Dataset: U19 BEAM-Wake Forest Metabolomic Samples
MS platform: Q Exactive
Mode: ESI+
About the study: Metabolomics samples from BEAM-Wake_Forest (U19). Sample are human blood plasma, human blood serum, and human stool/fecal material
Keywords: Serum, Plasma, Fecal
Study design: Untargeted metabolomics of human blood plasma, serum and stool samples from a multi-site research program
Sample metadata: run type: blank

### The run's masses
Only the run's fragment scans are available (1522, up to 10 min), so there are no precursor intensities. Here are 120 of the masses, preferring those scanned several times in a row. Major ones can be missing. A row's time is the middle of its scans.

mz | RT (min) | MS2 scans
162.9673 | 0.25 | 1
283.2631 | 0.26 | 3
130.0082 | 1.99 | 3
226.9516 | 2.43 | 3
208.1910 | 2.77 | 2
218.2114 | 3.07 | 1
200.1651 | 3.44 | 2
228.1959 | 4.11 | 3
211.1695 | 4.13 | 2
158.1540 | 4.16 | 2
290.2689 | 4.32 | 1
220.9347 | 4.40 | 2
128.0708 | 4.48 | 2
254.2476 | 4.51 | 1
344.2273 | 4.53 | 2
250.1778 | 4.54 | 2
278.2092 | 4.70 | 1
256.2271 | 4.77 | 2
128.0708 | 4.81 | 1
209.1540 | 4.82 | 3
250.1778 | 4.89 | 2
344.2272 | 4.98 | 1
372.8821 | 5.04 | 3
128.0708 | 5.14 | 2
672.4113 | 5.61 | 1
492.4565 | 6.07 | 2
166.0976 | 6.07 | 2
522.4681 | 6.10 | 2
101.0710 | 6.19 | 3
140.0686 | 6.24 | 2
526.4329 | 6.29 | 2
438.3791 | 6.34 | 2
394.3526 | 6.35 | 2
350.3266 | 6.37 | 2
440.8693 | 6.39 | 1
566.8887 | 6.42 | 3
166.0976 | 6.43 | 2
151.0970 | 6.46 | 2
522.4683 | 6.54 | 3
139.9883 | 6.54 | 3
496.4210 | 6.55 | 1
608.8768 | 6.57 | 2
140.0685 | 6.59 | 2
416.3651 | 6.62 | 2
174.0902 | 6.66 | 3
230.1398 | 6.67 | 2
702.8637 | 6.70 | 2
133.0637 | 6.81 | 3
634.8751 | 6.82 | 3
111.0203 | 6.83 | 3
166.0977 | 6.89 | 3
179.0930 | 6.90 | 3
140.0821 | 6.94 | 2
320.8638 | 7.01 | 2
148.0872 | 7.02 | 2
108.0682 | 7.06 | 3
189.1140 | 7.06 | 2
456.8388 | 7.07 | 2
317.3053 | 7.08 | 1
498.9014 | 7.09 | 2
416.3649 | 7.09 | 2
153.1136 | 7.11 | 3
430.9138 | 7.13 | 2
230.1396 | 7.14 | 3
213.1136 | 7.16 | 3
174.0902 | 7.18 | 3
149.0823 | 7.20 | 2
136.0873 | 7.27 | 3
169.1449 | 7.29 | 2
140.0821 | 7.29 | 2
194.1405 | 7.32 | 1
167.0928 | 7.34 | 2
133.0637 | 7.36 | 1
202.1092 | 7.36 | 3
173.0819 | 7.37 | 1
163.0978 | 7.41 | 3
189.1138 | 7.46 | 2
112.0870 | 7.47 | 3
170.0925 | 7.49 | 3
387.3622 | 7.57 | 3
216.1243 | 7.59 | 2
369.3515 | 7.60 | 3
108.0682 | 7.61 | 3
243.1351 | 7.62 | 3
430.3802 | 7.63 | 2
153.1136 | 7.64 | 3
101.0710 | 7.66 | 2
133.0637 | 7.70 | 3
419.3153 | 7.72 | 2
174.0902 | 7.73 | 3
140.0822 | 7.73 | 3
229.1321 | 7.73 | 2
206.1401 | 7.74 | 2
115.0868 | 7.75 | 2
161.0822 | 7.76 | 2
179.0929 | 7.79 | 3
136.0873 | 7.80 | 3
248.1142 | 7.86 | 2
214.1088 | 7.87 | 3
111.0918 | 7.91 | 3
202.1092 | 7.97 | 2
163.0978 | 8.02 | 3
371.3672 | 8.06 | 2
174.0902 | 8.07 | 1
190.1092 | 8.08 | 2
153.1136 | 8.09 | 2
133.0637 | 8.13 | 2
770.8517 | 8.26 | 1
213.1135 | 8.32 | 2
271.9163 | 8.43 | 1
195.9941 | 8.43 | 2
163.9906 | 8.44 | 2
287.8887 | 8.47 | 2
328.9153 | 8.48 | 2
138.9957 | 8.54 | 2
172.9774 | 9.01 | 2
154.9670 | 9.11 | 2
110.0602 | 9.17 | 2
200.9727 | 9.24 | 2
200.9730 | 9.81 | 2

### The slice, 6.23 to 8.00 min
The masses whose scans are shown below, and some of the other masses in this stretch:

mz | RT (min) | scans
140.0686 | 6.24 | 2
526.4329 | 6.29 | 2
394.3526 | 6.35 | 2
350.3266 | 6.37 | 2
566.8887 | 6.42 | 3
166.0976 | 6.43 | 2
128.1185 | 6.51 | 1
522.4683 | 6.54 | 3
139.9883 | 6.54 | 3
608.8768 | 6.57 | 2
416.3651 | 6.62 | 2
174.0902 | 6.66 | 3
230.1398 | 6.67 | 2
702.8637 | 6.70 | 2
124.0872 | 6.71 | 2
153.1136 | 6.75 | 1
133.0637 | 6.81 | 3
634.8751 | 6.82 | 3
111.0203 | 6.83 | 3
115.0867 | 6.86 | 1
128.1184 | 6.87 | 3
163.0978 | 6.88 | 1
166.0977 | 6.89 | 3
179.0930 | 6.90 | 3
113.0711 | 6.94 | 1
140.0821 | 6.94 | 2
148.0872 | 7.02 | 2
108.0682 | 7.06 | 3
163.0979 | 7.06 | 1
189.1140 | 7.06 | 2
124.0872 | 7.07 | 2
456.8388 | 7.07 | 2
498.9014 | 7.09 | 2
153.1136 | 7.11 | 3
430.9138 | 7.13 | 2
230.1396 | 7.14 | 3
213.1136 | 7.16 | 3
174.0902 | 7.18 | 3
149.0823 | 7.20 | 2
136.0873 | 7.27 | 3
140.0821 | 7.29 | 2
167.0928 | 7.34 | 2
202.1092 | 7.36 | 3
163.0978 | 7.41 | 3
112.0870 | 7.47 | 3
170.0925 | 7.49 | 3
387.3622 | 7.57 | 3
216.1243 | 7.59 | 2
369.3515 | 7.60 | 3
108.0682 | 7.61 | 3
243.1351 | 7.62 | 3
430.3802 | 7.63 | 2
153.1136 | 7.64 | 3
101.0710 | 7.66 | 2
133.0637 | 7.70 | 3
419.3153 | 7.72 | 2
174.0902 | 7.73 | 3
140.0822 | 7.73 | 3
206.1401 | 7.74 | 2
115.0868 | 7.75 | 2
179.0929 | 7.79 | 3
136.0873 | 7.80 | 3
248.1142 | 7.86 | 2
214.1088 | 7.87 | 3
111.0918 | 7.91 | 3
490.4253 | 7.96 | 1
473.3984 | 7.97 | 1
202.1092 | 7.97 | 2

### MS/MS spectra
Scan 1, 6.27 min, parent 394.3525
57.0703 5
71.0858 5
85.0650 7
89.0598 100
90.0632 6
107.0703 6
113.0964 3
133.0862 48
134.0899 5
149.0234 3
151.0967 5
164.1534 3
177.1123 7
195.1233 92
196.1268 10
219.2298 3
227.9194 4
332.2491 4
C21H48NO5+; most likely C21H44O5 as [M+NH4]+. No structure assigned. (p = 0.98).
Candidates for C21H44O5 [M+NH4]+, with the chance of each:
  2-[2-[2-(2-tridecoxyethoxy)ethoxy]ethoxy]ethanol, CCCCCCCCCCCCCOCCOCCOCCOCCO: 13%
  2-[2-[2-(2-tridecan-7-yloxyethoxy)ethoxy]ethoxy]ethanol, CCCCCCC(CCCCCC)OCCOCCOCCOCCO: 6%
  CCCCCCCCCCCC(C)OCCOCCOCCOCCO (in silico): 4%
  not listed: 77%
Fragment ions:
  57.0703 C4H9+
  71.0858 C5H11+
  85.0650 C5H9O+
  107.0703 C4H11O3+
  151.0967 C6H15O4+
  195.1233 C8H19O5+ (C13H29N lost)

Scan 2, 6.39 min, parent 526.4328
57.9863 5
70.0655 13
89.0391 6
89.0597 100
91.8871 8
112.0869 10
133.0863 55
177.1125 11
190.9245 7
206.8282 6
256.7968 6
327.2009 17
C27H60NO8+; most likely C27H56O8 as [M+NH4]+. No structure assigned. (p = 0.95).
Candidates for C27H56O8 [M+NH4]+, with the chance of each:
  CCCCCCCCCCCCCOCCOCCOCCOCCOCCOCCOCCO: 19%
  CCCCCCCCCCCC(C)OCCOCCOCCOCCOCCOCCOCCO (in silico): 10%
  not listed: 71%
Fragment ions:
  89.0391 C7H5+
  327.2009 C14H31O8+ (C13H29N lost)

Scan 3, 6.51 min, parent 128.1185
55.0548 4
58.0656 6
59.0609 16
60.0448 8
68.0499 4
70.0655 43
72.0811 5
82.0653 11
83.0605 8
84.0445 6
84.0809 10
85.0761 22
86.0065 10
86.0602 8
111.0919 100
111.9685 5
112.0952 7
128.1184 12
C6H14N3+; most likely C6H13N3 as [M+H]+. No structure assigned. (p = 0.79).
Fragment ions:
  55.0548 C4H7+ (C2H7N3 lost)
  58.0656 C3H8N+ (C3H6N2 lost)
  59.0609 C2H7N2+ (C4H7N lost)
  68.0499 C4H6N+ (C2H8N2 lost)
  70.0655 C4H8N+ (C2H6N2 lost)
  72.0811 C4H10N+ (C2H4N2 lost)
  82.0653 C5H8N+ (CH6N2 lost)
  83.0605 C4H7N2+ (C2H7N lost)
  84.0809 C5H10N+ (CH4N2 lost)
  85.0761 C4H9N2+ (C2H5N lost)
  111.0919 C6H11N2+ (NH3 lost)
  128.1184 C6H14N3+ (precursor)

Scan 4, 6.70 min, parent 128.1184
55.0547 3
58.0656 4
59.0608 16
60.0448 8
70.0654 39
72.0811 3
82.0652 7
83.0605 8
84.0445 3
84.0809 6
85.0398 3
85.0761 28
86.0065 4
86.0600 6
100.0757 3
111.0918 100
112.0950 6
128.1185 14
The ion is C6H14N3+. (p = 1.00).
Candidates for C6H13N3 [M+H]+, with the chance of each:
  2-(2-methyl-4,5-dihydroimidazol-1-yl)ethanamine, CC1=NCCN1CCN: 10%
  not listed: 90%
Fragment ions:
  58.0656 C3H8N+ (C3H6N2 lost)
  59.0608 C2H7N2+ (C4H7N lost)
  70.0654 C4H8N+ (C2H6N2 lost)
  82.0652 C5H8N+ (CH6N2 lost)
  83.0605 C4H7N2+ (C2H7N lost)
  84.0809 C5H10N+ (CH4N2 lost)
  85.0761 C4H9N2+ (C2H5N lost)
  111.0918 C6H11N2+ (NH3 lost)
  128.1185 C6H14N3+ (precursor)

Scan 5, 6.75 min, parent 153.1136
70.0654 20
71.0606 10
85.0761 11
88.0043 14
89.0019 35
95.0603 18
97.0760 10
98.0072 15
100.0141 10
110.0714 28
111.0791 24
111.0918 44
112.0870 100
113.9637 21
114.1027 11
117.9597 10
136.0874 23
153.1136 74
The ion is C7H13N4+. (p = 1.00).
Fragment ions:
  70.0654 C4H8N+ (C3H5N3 lost)
  71.0606 C3H7N2+ (C4H6N2 lost)
  85.0761 C4H9N2+ (C3H4N2 lost)
  95.0603 C5H7N2+ (C2H6N2 lost)
  97.0760 C5H9N2+ (C2H4N2 lost)
  110.0714 C5H8N3+ (C2H5N lost)
  111.0918 C6H11N2+ (CH2N2 lost)
  112.0870 C5H10N3+ (C2H3N lost)
  114.1027 C5H12N3+ (C2HN lost)
  136.0874 C7H10N3+ (NH3 lost)
  153.1136 C7H13N4+ (precursor)

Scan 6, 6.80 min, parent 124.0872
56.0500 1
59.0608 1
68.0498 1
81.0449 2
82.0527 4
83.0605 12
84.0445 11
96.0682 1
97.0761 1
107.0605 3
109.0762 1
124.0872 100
The ion is C6H10N3+. (p = 0.96).
Fragment ions:
  56.0500 C3H6N+ (C3H4N2 lost)
  59.0608 C2H7N2+ (C4H3N lost)
  68.0498 C4H6N+ (C2H4N2 lost)
  81.0449 C4H5N2+ (C2H5N lost)
  83.0605 C4H7N2+ (C2H3N lost)
  97.0761 C5H9N2+ (HCN lost)
  107.0605 C6H7N2+ (NH3 lost)
  124.0872 C6H10N3+ (precursor)

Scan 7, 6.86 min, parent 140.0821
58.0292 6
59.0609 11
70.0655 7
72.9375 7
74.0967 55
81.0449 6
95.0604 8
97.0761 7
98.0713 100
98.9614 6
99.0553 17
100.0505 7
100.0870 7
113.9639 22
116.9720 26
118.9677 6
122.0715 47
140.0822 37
C6H10N3O+; most likely C6H9N3O as [M+H]+. No structure assigned. (p = 0.91).
Fragment ions:
  58.0292 C2H4NO+ (C4H6N2 lost)
  59.0609 C2H7N2+ (C4H3NO lost)
  70.0655 C4H8N+ (C2H2N2O lost)
  81.0449 C4H5N2+ (C2H5NO lost)
  95.0604 C5H7N2+ (CH3NO lost)
  97.0761 C5H9N2+ (HNCO lost)
  98.0713 C4H8N3+ (C2H2O lost)
  99.0553 C4H7N2O+ (C2H3N lost)
  100.0505 C3H6N3O+ (C3H4 lost)
  122.0715 C6H8N3+ (H2O lost)
  140.0822 C6H10N3O+ (precursor)

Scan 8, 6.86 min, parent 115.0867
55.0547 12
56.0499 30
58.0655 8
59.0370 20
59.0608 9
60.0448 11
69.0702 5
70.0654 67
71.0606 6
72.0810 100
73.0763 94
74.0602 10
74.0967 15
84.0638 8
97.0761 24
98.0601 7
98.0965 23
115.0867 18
C5H11N2O+; most likely C5H10N2O as [M+H]+. No structure assigned. (p = 0.90).
Fragment ions:
  55.0547 C4H7+ (CH4N2O lost)
  56.0499 C3H6N+ (C2H5NO lost)
  58.0655 C3H8N+ (C2H3NO lost)
  59.0608 C2H7N2+ (C3H4O lost)
  60.0448 C2H6NO+ (C3H5N lost)
  70.0654 C4H8N+ (CH3NO lost)
  71.0606 C3H7N2+ (C2H4O lost)
  72.0810 C4H10N+ (HNCO lost)
  73.0763 C3H9N2+ (C2H2O lost)
  74.0602 C3H8NO+ (C2H3N lost)
  97.0761 C5H9N2+ (H2O lost)
  98.0601 C5H8NO+ (NH3 lost)
  115.0867 C5H11N2O+ (precursor)

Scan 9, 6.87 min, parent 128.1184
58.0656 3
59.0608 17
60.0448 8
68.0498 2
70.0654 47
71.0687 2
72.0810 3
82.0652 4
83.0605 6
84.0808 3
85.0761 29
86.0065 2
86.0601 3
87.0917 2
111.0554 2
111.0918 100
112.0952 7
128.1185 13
The ion is C6H14N3+. (p = 1.00).
Candidates for C6H13N3 [M+H]+, with the chance of each:
  2-(2-methyl-4,5-dihydroimidazol-1-yl)ethanamine, CC1=NCCN1CCN: 10%
  not listed: 90%
Fragment ions:
  59.0608 C2H7N2+ (C4H7N lost)
  70.0654 C4H8N+ (C2H6N2 lost)
  83.0605 C4H7N2+ (C2H7N lost)
  85.0761 C4H9N2+ (C2H5N lost)
  111.0918 C6H11N2+ (NH3 lost)
  128.1185 C6H14N3+ (precursor)

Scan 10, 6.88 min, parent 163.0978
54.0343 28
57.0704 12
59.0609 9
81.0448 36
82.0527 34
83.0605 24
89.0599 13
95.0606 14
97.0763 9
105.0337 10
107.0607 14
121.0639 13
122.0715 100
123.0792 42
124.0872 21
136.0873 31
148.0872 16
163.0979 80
The ion is C8H11N4+. (p = 1.00).
Fragment ions:
  54.0343 C3H4N+ (C5H7N3 lost)
  57.0704 C4H9+ (C4H2N4 lost)
  59.0609 C2H7N2+ (C6H4N2 lost)
  81.0448 C4H5N2+ (C4H6N2 lost)
  83.0605 C4H7N2+ (C4H4N2 lost)
  95.0606 C5H7N2+ (C3H4N2 lost)
  97.0763 C5H9N2+ (C3H2N2 lost)
  107.0607 C6H7N2+ (C2H4N2 lost)
  121.0639 C6H7N3+•
  122.0715 C6H8N3+ (C2H3N lost)
  123.0792 C6H9N3+•
  124.0872 C6H10N3+ (C2HN lost)
  136.0873 C7H10N3+ (HCN lost)
  163.0979 C8H11N4+ (precursor)

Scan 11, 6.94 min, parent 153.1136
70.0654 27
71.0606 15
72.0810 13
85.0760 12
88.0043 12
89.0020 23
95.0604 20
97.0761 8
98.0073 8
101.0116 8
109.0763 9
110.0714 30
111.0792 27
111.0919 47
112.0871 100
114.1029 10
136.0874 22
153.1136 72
The ion is C7H13N4+. (p = 1.00).
Fragment ions:
  70.0654 C4H8N+ (C3H5N3 lost)
  71.0606 C3H7N2+ (C4H6N2 lost)
  72.0810 C4H10N+ (C3H3N3 lost)
  85.0760 C4H9N2+ (C3H4N2 lost)
  95.0604 C5H7N2+ (C2H6N2 lost)
  97.0761 C5H9N2+ (C2H4N2 lost)
  109.0763 C6H9N2+ (CH4N2 lost)
  110.0714 C5H8N3+ (C2H5N lost)
  111.0919 C6H11N2+ (CH2N2 lost)
  112.0871 C5H10N3+ (C2H3N lost)
  114.1029 C5H12N3+ (C2HN lost)
  136.0874 C7H10N3+ (NH3 lost)
  153.1136 C7H13N4+ (precursor)

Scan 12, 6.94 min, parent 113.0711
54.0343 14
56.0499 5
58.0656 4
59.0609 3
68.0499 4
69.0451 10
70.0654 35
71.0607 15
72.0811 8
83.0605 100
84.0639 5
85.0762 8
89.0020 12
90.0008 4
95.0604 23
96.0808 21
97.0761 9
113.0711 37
C5H9N2O+; most likely C5H8N2O as [M+H]+. No structure assigned. (p = 0.77).
Fragment ions:
  54.0343 C3H4N+ (C2H5NO lost)
  56.0499 C3H6N+ (C2H3NO lost)
  58.0656 C3H8N+ (C2HNO lost)
  69.0451 C3H5N2+ (C2H4O lost)
  70.0654 C4H8N+ (HNCO lost)
  71.0607 C3H7N2+ (C2H2O lost)
  83.0605 C4H7N2+ (CH2O lost)
  85.0762 C4H9N2+ (CO lost)
  95.0604 C5H7N2+ (H2O lost)
  113.0711 C5H9N2O+ (precursor)

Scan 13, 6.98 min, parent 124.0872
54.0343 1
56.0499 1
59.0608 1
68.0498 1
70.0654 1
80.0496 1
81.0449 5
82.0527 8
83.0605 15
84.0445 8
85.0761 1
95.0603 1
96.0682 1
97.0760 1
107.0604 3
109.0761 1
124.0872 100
The ion is C6H10N3+. (p = 1.00).
Fragment ions:
  54.0343 C3H4N+ (C3H6N2 lost)
  56.0499 C3H6N+ (C3H4N2 lost)
  59.0608 C2H7N2+ (C4H3N lost)
  68.0498 C4H6N+ (C2H4N2 lost)
  81.0449 C4H5N2+ (C2H5N lost)
  83.0605 C4H7N2+ (C2H3N lost)
  85.0761 C4H9N2+ (C2HN lost)
  95.0603 C5H7N2+ (CH3N lost)
  97.0760 C5H9N2+ (HCN lost)
  107.0604 C6H7N2+ (NH3 lost)
  124.0872 C6H10N3+ (precursor)

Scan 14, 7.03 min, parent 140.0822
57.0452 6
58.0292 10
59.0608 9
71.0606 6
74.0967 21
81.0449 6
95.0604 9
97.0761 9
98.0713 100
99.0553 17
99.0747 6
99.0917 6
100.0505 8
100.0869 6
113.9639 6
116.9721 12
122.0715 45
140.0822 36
C6H10N3O+; most likely C6H9N3O as [M+H]+. No structure assigned. (p = 0.91).
Fragment ions:
  57.0452 C2H5N2+ (C4H5NO lost)
  58.0292 C2H4NO+ (C4H6N2 lost)
  59.0608 C2H7N2+ (C4H3NO lost)
  71.0606 C3H7N2+ (C3H3NO lost)
  81.0449 C4H5N2+ (C2H5NO lost)
  95.0604 C5H7N2+ (CH3NO lost)
  97.0761 C5H9N2+ (HNCO lost)
  98.0713 C4H8N3+ (C2H2O lost)
  99.0553 C4H7N2O+ (C2H3N lost)
  100.0505 C3H6N3O+ (C3H4 lost)
  122.0715 C6H8N3+ (H2O lost)
  140.0822 C6H10N3O+ (precursor)

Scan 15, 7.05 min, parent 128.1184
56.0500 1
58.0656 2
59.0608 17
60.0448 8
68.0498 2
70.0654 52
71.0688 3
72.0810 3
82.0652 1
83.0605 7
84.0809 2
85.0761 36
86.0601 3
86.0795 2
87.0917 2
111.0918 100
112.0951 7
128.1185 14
The ion is C6H14N3+. (p = 1.00).
Candidates for C6H13N3 [M+H]+, with the chance of each:
  2-(2-methyl-4,5-dihydroimidazol-1-yl)ethanamine, CC1=NCCN1CCN: 10%
  not listed: 90%
Fragment ions:
  59.0608 C2H7N2+ (C4H7N lost)
  70.0654 C4H8N+ (C2H6N2 lost)
  83.0605 C4H7N2+ (C2H7N lost)
  85.0761 C4H9N2+ (C2H5N lost)
  111.0918 C6H11N2+ (NH3 lost)
  128.1185 C6H14N3+ (precursor)

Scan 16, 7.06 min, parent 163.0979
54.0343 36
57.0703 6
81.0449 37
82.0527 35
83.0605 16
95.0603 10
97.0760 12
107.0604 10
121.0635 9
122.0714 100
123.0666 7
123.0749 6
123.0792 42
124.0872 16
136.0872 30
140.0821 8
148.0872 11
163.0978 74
The ion is C8H11N4+. (p = 1.00).
Fragment ions:
  54.0343 C3H4N+ (C5H7N3 lost)
  57.0703 C4H9+ (C4H2N4 lost)
  81.0449 C4H5N2+ (C4H6N2 lost)
  83.0605 C4H7N2+ (C4H4N2 lost)
  95.0603 C5H7N2+ (C3H4N2 lost)
  97.0760 C5H9N2+ (C3H2N2 lost)
  107.0604 C6H7N2+ (C2H4N2 lost)
  122.0714 C6H8N3+ (C2H3N lost)
  123.0666 C5H7N4+ (C3H4 lost)
  123.0792 C6H9N3+•
  124.0872 C6H10N3+ (C2HN lost)
  136.0872 C7H10N3+ (HCN lost)
  163.0978 C8H11N4+ (precursor)

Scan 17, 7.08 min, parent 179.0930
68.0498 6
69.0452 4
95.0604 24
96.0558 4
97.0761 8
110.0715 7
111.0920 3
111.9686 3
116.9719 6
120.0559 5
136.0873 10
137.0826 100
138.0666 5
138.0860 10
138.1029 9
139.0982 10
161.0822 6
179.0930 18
The ion is C8H11N4O+. (p = 0.96).
Fragment ions:
  68.0498 C4H6N+ (C4H5N3O lost)
  95.0604 C5H7N2+ (C3H4N2O lost)
  97.0761 C5H9N2+ (C3H2N2O lost)
  110.0715 C5H8N3+ (C3H3NO lost)
  120.0559 C6H6N3+ (C2H5NO lost)
  136.0873 C7H10N3+ (HNCO lost)
  137.0826 C6H9N4+ (C2H2O lost)
  138.0666 C6H8N3O+ (C2H3N lost)
  161.0822 C8H9N4+ (H2O lost)
  179.0930 C8H11N4O+ (precursor)

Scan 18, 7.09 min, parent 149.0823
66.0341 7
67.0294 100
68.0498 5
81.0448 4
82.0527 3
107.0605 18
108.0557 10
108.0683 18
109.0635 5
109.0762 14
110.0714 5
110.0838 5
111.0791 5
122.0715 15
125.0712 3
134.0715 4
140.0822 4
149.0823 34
The ion is C7H9N4+. (p = 1.00).
Fragment ions:
  66.0341 C4H4N+ (C3H5N3 lost)
  67.0294 C3H3N2+ (C4H6N2 lost)
  68.0498 C4H6N+ (C3H3N3 lost)
  81.0448 C4H5N2+ (C3H4N2 lost)
  107.0605 C6H7N2+ (CH2N2 lost)
  108.0557 C5H6N3+ (C2H3N lost)
  108.0683 C6H8N2+•
  109.0762 C6H9N2+ (CN2 lost)
  110.0714 C5H8N3+ (C2HN lost)
  122.0715 C6H8N3+ (HCN lost)
  149.0823 C7H9N4+ (precursor)

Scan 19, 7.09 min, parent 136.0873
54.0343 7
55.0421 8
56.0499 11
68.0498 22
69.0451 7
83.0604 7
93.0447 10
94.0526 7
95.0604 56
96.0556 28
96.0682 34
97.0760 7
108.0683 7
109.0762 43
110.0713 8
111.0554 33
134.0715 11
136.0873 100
The ion is C7H10N3+. (p = 0.94).
Fragment ions:
  54.0343 C3H4N+ (C4H6N2 lost)
  56.0499 C3H6N+ (C4H4N2 lost)
  68.0498 C4H6N+ (C3H4N2 lost)
  69.0451 C3H5N2+ (C4H5N lost)
  83.0604 C4H7N2+ (C3H3N lost)
  93.0447 C5H5N2+ (C2H5N lost)
  94.0526 C5H6N2+•
  95.0604 C5H7N2+ (C2H3N lost)
  96.0556 C4H6N3+ (C3H4 lost)
  97.0760 C5H9N2+ (C2HN lost)
  108.0683 C6H8N2+•
  109.0762 C6H9N2+ (HCN lost)
  110.0713 C5H8N3+ (C2H2 lost)
  136.0873 C7H10N3+ (precursor)

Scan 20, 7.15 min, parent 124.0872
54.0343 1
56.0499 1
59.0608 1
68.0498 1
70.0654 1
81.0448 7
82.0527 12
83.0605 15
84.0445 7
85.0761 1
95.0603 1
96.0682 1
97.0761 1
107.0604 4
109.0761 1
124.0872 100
The ion is C6H10N3+. (p = 1.00).
Fragment ions:
  54.0343 C3H4N+ (C3H6N2 lost)
  56.0499 C3H6N+ (C3H4N2 lost)
  59.0608 C2H7N2+ (C4H3N lost)
  68.0498 C4H6N+ (C2H4N2 lost)
  81.0448 C4H5N2+ (C2H5N lost)
  83.0605 C4H7N2+ (C2H3N lost)
  95.0603 C5H7N2+ (CH3N lost)
  97.0761 C5H9N2+ (HCN lost)
  107.0604 C6H7N2+ (NH3 lost)
  124.0872 C6H10N3+ (precursor)

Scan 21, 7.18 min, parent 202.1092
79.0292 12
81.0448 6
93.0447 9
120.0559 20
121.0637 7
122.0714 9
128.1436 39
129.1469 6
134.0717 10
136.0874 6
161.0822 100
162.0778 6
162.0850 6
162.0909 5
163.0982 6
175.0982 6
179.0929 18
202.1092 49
The ion is C10H12N5+. (p = 0.98).
Fragment ions:
  79.0292 C4H3N2+ (C6H9N3 lost)
  81.0448 C4H5N2+ (C6H7N3 lost)
  93.0447 C5H5N2+ (C5H7N3 lost)
  120.0559 C6H6N3+ (C4H6N2 lost)
  122.0714 C6H8N3+ (C4H4N2 lost)
  134.0717 C7H8N3+ (C3H4N2 lost)
  136.0874 C7H10N3+ (C3H2N2 lost)
  161.0822 C8H9N4+ (C2H3N lost)
  162.0778 C7H8N5+ (C3H4 lost)
  163.0982 C8H11N4+ (C2HN lost)
  175.0982 C9H11N4+ (HCN lost)
  202.1092 C10H12N5+ (precursor)

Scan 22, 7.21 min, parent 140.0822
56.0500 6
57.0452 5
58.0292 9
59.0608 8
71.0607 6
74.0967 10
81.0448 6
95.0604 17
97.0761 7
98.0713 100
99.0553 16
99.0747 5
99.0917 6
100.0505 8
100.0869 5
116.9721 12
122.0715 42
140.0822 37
C6H10N3O+; most likely C6H9N3O as [M+H]+. No structure assigned. (p = 0.85).
Fragment ions:
  56.0500 C3H6N+ (C3H4N2O lost)
  57.0452 C2H5N2+ (C4H5NO lost)
  58.0292 C2H4NO+ (C4H6N2 lost)
  59.0608 C2H7N2+ (C4H3NO lost)
  71.0607 C3H7N2+ (C3H3NO lost)
  81.0448 C4H5N2+ (C2H5NO lost)
  95.0604 C5H7N2+ (CH3NO lost)
  97.0761 C5H9N2+ (HNCO lost)
  98.0713 C4H8N3+ (C2H2O lost)
  99.0553 C4H7N2O+ (C2H3N lost)
  100.0505 C3H6N3O+ (C3H4 lost)
  122.0715 C6H8N3+ (H2O lost)
  140.0822 C6H10N3O+ (precursor)

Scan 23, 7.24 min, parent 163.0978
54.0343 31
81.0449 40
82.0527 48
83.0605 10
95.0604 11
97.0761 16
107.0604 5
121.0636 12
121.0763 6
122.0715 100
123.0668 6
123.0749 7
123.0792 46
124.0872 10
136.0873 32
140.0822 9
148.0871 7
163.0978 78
The ion is C8H11N4+. (p = 1.00).
Fragment ions:
  54.0343 C3H4N+ (C5H7N3 lost)
  81.0449 C4H5N2+ (C4H6N2 lost)
  83.0605 C4H7N2+ (C4H4N2 lost)
  95.0604 C5H7N2+ (C3H4N2 lost)
  97.0761 C5H9N2+ (C3H2N2 lost)
  107.0604 C6H7N2+ (C2H4N2 lost)
  121.0636 C6H7N3+•
  121.0763 C7H9N2+ (CH2N2 lost)
  122.0715 C6H8N3+ (C2H3N lost)
  123.0668 C5H7N4+ (C3H4 lost)
  123.0792 C6H9N3+•
  124.0872 C6H10N3+ (C2HN lost)
  136.0873 C7H10N3+ (HCN lost)
  163.0978 C8H11N4+ (precursor)

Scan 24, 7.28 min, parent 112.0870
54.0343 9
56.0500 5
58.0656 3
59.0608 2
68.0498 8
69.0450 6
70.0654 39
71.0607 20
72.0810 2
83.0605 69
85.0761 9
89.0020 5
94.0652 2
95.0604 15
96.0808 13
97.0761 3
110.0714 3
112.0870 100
The ion is C5H10N3+. (p = 1.00).
Fragment ions:
  54.0343 C3H4N+ (C2H6N2 lost)
  56.0500 C3H6N+ (C2H4N2 lost)
  58.0656 C3H8N+ (C2H2N2 lost)
  68.0498 C4H6N+ (CH4N2 lost)
  69.0450 C3H5N2+ (C2H5N lost)
  70.0654 C4H8N+ (CH2N2 lost)
  71.0607 C3H7N2+ (C2H3N lost)
  83.0605 C4H7N2+ (CH3N lost)
  85.0761 C4H9N2+ (HCN lost)
  95.0604 C5H7N2+ (NH3 lost)
  112.0870 C5H10N3+ (precursor)

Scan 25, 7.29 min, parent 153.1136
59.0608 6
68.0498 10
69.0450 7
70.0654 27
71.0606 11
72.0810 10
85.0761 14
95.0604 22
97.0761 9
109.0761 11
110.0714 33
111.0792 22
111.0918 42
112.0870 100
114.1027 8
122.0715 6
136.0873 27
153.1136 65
The ion is C7H13N4+. (p = 1.00).
Fragment ions:
  59.0608 C2H7N2+ (C5H6N2 lost)
  68.0498 C4H6N+ (C3H7N3 lost)
  69.0450 C3H5N2+ (C4H8N2 lost)
  70.0654 C4H8N+ (C3H5N3 lost)
  71.0606 C3H7N2+ (C4H6N2 lost)
  72.0810 C4H10N+ (C3H3N3 lost)
  85.0761 C4H9N2+ (C3H4N2 lost)
  95.0604 C5H7N2+ (C2H6N2 lost)
  97.0761 C5H9N2+ (C2H4N2 lost)
  109.0761 C6H9N2+ (CH4N2 lost)
  110.0714 C5H8N3+ (C2H5N lost)
  111.0918 C6H11N2+ (CH2N2 lost)
  112.0870 C5H10N3+ (C2H3N lost)
  114.1027 C5H12N3+ (C2HN lost)
  122.0715 C6H8N3+ (CH5N lost)
  136.0873 C7H10N3+ (NH3 lost)
  153.1136 C7H13N4+ (precursor)

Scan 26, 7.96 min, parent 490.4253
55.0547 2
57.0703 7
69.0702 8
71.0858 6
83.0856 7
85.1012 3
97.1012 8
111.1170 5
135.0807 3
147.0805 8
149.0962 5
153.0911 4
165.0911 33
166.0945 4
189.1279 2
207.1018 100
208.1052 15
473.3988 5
Putatively alpha-TOCHOPHERYL ACETATE (C31H52O3, [M+NH4]+): c1(C)c2c(c(C)c(C)c1OC(C)=O)OC(C)(CCCC(C)CCCC(C)CCCC(C)C)CC2 The spectrum does not place double bonds or branches.
Fragment ions:
  55.0547 C4H7+
  57.0703 C4H9+
  69.0702 C5H9+
  71.0858 C5H11+
  83.0856 C6H11+
  85.1012 C6H13+
  97.1012 C7H13+
  111.1170 C8H15+
  135.0807 C9H11O+
  147.0805 C10H11O+
  149.0962 C10H13O+
  153.0911 C9H13O2+
  165.0911 C10H13O2+
  189.1279 C13H17O+
  207.1018 C12H15O3+

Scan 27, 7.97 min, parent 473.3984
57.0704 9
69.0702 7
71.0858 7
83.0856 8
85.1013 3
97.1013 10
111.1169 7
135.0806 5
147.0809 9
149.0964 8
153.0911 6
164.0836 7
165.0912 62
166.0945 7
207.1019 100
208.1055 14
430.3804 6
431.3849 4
Elutes with scan 26, and together they fit one molecule, C31H52O3, as [M+NH4]+ there and [M+H]+ here. C31H52O3, seen as [M+H]+. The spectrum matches alpha-TOCHOPHERYL ACETATE, CC(=O)Oc1c(C)c(C)c2c(c1C)CCC(C)(CCCC(C)CCCC(C)CCCC(C)C)O2 (MSI level 2). Branching and double-bond position are not determined by this spectrum.
Fragment ions:
  57.0704 C4H9+
  69.0702 C5H9+
  71.0858 C5H11+
  83.0856 C6H11+
  85.1013 C6H13+
  97.1013 C7H13+
  111.1169 C8H15+
  135.0806 C9H11O+
  147.0809 C10H11O+
  149.0964 C10H13O+
  153.0911 C9H13O2+
  165.0912 C10H13O2+
  207.1019 C12H15O3+

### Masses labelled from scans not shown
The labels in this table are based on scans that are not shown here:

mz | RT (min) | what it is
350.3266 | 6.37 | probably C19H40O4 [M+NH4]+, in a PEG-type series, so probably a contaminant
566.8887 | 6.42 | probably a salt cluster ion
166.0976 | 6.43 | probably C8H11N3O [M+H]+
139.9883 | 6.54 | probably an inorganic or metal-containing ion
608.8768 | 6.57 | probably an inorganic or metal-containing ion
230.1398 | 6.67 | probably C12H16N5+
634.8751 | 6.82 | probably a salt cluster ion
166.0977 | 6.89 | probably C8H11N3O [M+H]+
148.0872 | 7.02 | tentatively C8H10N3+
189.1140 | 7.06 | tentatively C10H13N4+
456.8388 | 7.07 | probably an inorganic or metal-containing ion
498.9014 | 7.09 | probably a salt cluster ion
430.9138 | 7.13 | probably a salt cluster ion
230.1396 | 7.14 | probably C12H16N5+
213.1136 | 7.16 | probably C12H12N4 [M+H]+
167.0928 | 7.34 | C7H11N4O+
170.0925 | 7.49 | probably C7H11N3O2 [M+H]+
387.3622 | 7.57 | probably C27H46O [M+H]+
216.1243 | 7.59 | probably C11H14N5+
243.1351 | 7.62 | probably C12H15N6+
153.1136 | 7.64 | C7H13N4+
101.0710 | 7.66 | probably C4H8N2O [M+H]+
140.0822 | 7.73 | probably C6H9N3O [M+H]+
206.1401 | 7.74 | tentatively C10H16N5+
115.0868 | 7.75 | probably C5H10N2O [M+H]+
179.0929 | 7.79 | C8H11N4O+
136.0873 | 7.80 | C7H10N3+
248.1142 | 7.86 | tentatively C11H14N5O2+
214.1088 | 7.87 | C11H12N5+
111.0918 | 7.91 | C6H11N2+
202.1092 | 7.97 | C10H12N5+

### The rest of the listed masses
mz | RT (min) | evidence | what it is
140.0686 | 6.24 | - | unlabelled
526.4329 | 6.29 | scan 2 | probably C27H56O8 [M+NH4]+, in a PEG-type series, so probably a contaminant
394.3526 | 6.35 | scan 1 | probably C21H44O5 [M+NH4]+, in a PEG-type series, so probably a contaminant
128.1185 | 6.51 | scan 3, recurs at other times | probably C6H13N3 [M+H]+ (perhaps background, or a peak's tail)
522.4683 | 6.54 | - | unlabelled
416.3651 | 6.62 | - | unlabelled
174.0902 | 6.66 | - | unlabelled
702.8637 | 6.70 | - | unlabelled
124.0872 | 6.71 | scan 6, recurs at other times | C6H10N3+ (perhaps background, or a peak's tail)
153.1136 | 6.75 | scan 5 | C7H13N4+
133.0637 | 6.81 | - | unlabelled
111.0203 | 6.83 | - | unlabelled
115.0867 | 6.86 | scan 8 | probably C5H10N2O [M+H]+
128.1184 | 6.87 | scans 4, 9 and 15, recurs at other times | C6H14N3+ (perhaps background, or a peak's tail)
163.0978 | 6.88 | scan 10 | C8H11N4+
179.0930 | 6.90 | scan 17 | C8H11N4O+
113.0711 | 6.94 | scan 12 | probably C5H8N2O [M+H]+
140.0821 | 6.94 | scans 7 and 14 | probably C6H9N3O [M+H]+
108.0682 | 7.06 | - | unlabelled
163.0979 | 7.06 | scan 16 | C8H11N4+
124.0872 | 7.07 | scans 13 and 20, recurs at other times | C6H10N3+ (perhaps background, or a peak's tail)
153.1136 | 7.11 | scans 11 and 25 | C7H13N4+
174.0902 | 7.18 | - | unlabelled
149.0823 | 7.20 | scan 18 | C7H9N4+
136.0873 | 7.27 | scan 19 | C7H10N3+
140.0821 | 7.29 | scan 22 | probably C6H9N3O [M+H]+
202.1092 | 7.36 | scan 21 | C10H12N5+
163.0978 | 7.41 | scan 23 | C8H11N4+
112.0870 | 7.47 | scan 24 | C5H10N3+
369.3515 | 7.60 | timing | probably [M+H-H2O]+ of the molecule that gives 387.3622 (C27H46O)
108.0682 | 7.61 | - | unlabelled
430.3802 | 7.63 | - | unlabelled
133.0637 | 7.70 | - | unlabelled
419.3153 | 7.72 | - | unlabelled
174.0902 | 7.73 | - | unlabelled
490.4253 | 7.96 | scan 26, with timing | probably [M+NH4]+ of the molecule that gives 473.3984 (putatively alpha-TOCHOPHERYL ACETATE or an isomer)
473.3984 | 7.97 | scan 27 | putatively alpha-TOCHOPHERYL ACETATE or an isomer, C31H52O3 [M+H]+

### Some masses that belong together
- At 7.57 min, 2 masses probably come from one molecule, C27H46O: 387.3622 [M+H]+ and 369.3515 [M+H-H2O]+.
- At 7.97 min, 2 masses probably come from one molecule, putatively alpha-TOCHOPHERYL ACETATE or an isomer (C31H52O3): 473.3984 [M+H]+ and 490.4253 [M+NH4]+.